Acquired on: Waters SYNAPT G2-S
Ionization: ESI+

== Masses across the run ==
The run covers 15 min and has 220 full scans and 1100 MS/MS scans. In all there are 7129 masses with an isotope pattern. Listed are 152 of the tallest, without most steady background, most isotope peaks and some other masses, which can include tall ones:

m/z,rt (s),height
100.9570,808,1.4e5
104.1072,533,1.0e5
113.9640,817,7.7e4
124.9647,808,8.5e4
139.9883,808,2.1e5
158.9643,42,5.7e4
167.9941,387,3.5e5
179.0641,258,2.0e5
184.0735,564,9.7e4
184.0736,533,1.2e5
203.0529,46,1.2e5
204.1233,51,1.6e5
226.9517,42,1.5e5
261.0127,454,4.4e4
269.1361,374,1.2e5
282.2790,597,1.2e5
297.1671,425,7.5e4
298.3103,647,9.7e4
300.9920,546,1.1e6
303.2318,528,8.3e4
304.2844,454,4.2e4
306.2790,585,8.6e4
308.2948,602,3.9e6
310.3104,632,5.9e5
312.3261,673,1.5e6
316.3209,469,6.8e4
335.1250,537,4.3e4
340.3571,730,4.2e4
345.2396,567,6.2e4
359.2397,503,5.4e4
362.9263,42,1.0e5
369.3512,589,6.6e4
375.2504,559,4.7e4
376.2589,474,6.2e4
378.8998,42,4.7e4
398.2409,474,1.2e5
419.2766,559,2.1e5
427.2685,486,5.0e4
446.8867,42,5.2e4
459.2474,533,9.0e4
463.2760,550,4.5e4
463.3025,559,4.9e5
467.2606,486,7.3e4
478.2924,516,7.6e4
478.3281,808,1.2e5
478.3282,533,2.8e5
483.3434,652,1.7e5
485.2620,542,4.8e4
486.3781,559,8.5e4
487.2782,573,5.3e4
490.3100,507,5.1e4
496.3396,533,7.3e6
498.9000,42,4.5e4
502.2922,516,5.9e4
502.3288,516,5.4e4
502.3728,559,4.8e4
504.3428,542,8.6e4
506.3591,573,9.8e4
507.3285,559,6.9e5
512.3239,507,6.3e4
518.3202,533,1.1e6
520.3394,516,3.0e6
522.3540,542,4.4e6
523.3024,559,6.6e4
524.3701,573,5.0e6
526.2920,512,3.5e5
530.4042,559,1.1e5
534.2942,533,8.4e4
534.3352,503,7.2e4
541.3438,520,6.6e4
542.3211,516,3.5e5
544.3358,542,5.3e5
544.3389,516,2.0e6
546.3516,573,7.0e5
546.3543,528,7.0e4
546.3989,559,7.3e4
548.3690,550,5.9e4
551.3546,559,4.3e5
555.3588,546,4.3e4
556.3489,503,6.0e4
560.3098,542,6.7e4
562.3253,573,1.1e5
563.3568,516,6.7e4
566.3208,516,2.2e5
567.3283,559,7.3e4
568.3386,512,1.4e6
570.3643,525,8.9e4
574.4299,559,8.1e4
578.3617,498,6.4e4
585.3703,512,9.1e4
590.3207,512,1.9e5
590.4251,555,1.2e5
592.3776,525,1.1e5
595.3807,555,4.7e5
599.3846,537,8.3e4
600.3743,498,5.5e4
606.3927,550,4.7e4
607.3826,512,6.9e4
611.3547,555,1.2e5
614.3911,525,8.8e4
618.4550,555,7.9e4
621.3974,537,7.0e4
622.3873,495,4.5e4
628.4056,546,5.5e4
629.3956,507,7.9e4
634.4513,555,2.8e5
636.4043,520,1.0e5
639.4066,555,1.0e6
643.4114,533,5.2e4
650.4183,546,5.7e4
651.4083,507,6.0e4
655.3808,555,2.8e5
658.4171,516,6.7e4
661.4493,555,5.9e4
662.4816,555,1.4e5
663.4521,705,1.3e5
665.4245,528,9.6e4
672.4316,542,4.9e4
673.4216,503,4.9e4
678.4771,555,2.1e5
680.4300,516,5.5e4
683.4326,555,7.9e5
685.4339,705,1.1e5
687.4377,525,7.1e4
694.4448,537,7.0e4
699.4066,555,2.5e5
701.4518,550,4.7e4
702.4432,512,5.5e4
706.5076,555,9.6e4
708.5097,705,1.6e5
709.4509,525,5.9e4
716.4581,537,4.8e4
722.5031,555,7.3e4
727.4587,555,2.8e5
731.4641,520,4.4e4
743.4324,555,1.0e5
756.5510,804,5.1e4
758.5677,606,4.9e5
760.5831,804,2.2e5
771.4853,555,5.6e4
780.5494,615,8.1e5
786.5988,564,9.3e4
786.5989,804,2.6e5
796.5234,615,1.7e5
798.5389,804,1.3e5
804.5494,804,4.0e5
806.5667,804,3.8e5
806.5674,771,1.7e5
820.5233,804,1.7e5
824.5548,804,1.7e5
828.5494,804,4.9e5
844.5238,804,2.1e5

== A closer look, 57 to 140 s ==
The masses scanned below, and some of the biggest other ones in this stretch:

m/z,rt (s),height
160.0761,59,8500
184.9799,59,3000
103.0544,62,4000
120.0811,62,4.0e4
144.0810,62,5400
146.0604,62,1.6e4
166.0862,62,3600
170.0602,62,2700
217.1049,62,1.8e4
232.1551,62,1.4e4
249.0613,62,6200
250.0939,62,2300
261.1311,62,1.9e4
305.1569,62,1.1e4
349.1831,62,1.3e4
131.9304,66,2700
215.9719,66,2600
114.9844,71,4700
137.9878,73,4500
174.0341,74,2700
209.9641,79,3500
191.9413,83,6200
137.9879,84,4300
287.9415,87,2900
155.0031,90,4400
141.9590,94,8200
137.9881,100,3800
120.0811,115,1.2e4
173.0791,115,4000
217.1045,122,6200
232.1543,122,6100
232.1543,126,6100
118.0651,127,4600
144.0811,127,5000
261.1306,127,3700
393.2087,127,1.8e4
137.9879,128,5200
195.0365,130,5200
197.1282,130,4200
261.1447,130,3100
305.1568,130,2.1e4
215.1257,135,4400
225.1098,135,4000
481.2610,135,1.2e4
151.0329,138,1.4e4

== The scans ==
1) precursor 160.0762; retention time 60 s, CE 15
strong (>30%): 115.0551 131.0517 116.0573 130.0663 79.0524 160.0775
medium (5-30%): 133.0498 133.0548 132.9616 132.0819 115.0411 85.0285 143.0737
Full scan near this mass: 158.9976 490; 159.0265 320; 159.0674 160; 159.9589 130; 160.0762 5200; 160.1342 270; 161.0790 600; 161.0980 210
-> Ion formula C10H10NO+; adduct and structure open. This scan alone may not settle the call.

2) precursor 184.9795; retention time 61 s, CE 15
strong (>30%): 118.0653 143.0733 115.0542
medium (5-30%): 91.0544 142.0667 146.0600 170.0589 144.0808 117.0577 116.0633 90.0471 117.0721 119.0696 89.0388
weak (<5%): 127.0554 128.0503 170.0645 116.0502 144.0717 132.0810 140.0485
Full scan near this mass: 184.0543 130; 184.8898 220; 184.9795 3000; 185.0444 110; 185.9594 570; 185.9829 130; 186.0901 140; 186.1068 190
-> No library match. No formula scored well.

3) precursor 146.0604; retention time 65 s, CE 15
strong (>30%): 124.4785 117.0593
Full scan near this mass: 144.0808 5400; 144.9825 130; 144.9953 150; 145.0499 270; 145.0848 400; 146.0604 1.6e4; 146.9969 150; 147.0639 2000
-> Ion formula C9H8NO+; adduct and structure open. This scan alone may not settle the call. Some main peaks are unassigned, so the spectrum may be mixed.

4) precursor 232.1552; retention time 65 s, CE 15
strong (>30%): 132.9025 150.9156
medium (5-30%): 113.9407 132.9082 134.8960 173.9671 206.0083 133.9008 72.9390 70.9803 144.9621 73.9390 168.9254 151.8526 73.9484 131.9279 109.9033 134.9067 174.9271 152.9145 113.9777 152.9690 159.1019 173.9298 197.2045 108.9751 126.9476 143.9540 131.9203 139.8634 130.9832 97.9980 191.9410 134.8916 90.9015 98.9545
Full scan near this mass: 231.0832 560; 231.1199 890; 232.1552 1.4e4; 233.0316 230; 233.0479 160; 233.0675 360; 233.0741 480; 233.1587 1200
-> Tentative composition C11H22NO4+. This scan alone may not settle the call. Some main peaks are unassigned, so the spectrum may be mixed.

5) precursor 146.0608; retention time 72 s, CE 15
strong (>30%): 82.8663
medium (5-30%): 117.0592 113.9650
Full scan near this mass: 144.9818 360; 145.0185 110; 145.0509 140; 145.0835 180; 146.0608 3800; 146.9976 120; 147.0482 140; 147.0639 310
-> Ion formula C9H8NO+; adduct and structure open. Possibly formed in the source. Some main peaks are unassigned, so the spectrum may be mixed.

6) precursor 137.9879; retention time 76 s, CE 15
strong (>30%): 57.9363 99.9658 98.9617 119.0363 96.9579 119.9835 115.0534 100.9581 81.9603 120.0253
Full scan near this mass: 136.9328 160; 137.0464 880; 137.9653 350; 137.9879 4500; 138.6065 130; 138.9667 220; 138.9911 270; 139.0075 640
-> Reads as inorganic or metal-containing ion. This scan alone may not settle the call. (p = 0.78)

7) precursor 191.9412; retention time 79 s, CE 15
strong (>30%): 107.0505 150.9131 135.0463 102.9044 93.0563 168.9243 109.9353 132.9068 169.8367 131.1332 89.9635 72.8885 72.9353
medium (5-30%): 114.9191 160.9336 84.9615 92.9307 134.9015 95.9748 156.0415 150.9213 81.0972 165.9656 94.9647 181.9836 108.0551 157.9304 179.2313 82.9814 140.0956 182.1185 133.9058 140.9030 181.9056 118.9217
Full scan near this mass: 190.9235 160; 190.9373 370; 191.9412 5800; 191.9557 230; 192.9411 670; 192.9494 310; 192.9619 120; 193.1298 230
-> Reads as inorganic or metal-containing ion. This scan alone may not settle the call. (p = 0.78)

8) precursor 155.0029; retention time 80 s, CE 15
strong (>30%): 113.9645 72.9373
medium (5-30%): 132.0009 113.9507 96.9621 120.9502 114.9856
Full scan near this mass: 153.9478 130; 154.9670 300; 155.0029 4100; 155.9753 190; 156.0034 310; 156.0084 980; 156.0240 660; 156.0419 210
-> Reads as inorganic or metal-containing ion. (p = 0.80)

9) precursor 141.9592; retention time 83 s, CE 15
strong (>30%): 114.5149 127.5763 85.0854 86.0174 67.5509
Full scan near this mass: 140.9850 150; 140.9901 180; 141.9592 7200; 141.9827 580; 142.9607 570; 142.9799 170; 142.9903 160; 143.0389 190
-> Reads as inorganic or metal-containing ion. This scan alone may not settle the call. (p = 0.77)

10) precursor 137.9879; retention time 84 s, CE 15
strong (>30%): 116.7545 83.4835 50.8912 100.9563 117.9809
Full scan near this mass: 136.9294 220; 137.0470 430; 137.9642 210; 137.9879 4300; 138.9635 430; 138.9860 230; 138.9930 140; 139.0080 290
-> Reads as inorganic or metal-containing ion. This scan alone may not settle the call. (p = 0.71)

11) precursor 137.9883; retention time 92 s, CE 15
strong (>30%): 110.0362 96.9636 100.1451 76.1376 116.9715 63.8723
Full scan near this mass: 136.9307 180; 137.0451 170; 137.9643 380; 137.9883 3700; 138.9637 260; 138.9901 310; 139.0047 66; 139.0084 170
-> Reads as inorganic or metal-containing ion. This scan alone may not settle the call. (p = 0.78)

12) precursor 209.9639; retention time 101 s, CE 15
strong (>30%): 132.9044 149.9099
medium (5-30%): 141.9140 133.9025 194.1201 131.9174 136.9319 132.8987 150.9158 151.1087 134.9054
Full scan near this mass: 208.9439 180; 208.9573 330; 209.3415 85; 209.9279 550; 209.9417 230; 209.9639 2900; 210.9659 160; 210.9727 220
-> Reads as inorganic or metal-containing ion. (p = 0.80)

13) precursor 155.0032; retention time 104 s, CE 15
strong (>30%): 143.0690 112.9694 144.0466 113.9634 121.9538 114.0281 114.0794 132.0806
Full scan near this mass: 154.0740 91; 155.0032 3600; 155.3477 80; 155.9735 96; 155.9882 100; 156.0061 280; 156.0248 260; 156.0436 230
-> Reads as inorganic or metal-containing ion. This scan alone may not settle the call. (p = 0.78)

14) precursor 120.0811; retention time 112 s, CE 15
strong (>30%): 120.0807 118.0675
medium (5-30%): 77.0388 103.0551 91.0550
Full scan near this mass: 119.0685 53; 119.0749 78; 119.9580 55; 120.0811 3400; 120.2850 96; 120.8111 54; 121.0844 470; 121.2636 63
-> Ion formula C8H10N+; adduct and structure open. (p = 1.00).
Annotated peaks: 120.0807: C8H10N+ precursor; 103.0551: C8H7+ loss of NH3; 91.0550: C7H7+ loss of CH3N; 77.0388: C6H5+ loss of C2H5N

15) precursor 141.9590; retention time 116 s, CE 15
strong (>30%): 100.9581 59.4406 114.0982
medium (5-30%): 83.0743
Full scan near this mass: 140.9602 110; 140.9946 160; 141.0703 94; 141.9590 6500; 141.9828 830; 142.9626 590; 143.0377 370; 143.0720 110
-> Reads as inorganic or metal-containing ion. This scan alone may not settle the call. (p = 0.78)

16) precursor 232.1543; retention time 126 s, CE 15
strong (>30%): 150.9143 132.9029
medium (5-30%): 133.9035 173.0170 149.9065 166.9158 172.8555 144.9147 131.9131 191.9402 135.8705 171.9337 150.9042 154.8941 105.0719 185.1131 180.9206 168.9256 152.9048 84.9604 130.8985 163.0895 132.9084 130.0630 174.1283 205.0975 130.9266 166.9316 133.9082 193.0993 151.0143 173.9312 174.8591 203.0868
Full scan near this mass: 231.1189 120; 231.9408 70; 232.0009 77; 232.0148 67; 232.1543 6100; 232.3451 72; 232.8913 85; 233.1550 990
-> Ion formula C11H22NO4+; adduct and structure open. This scan alone may not settle the call. Some main peaks are unassigned, so the spectrum may be mixed.

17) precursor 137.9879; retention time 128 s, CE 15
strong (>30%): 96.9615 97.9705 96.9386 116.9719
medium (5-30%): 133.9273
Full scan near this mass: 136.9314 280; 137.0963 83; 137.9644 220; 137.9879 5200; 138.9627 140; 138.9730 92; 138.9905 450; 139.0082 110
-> Reads as inorganic or metal-containing ion. This scan alone may not settle the call. (p = 0.74)

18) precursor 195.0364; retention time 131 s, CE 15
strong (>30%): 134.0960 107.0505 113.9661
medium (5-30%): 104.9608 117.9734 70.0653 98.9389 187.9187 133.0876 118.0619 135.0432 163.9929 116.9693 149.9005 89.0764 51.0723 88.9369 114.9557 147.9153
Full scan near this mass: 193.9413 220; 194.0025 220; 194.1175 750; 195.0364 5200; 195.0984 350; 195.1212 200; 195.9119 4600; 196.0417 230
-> Reads as inorganic or metal-containing ion. This scan alone may not settle the call. (p = 0.78)

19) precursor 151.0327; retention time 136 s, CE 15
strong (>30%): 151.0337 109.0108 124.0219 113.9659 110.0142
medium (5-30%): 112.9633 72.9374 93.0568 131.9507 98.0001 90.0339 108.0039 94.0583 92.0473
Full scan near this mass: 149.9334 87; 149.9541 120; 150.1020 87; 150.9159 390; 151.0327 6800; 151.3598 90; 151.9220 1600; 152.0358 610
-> Likely formula C7H6N2S ([M+H]+, ion C7H7N2S+). (p = 0.83).
Annotated peaks: 151.0337: C7H7N2S+ precursor; 124.0219: C6H6NS+ loss of HCN; 109.0108: C6H5S+ loss of CH2N2; 93.0568: C6H7N+•; 90.0339: C6H4N+ loss of CH3NS
Ranked candidates for C7H6N2S [M+H]+: 2-Aminobenzothiazole, Nc1nc2ccccc2s1, p=0.39; not listed, p=0.61

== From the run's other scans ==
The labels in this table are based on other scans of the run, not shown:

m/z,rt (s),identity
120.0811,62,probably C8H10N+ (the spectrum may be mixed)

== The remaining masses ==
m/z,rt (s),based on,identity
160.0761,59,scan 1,probably C10H10NO+
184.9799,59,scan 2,unassigned
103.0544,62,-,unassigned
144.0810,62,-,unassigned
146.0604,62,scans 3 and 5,probably C9H8NO+ (the spectrum may be mixed)
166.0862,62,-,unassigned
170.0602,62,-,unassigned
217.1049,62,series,"probably a PEG-type polymer or detergent, one of a series 44.026 Da apart in neutral mass"
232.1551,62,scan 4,tentatively C11H22NO4+ (the spectrum may be mixed)
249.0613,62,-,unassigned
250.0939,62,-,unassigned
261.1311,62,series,"probably a PEG-type polymer or detergent, one of a series 44.026 Da apart in neutral mass"
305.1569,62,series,"probably a PEG-type polymer or detergent, one of a series 44.026 Da apart in neutral mass"
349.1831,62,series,"probably a PEG-type polymer or detergent, one of a series 44.026 Da apart in neutral mass"
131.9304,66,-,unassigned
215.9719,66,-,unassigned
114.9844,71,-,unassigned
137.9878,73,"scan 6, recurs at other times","probably an inorganic or metal-containing ion (perhaps background, or a peak's tail)"
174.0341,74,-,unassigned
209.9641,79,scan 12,probably an inorganic or metal-containing ion
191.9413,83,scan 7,probably an inorganic or metal-containing ion
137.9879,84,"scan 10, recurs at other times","probably an inorganic or metal-containing ion (perhaps background, or a peak's tail)"
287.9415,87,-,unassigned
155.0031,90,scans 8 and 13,probably an inorganic or metal-containing ion
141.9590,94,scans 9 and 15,probably an inorganic or metal-containing ion
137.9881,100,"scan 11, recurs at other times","probably an inorganic or metal-containing ion (perhaps background, or a peak's tail)"
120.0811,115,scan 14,C8H10N+
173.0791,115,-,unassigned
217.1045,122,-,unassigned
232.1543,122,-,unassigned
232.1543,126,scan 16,probably C11H22NO4+ (the spectrum may be mixed)
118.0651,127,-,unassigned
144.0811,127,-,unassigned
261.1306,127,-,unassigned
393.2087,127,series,"probably a PEG-type polymer or detergent, one of a series 44.026 Da apart in neutral mass"
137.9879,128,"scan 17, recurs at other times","probably an inorganic or metal-containing ion (perhaps background, or a peak's tail)"
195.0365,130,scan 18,probably an inorganic or metal-containing ion
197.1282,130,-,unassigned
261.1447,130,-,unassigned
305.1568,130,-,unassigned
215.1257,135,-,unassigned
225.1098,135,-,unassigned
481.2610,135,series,"probably a PEG-type polymer or detergent, one of a series 44.026 Da apart in neutral mass"
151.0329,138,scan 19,probably C7H6N2S [M+H]+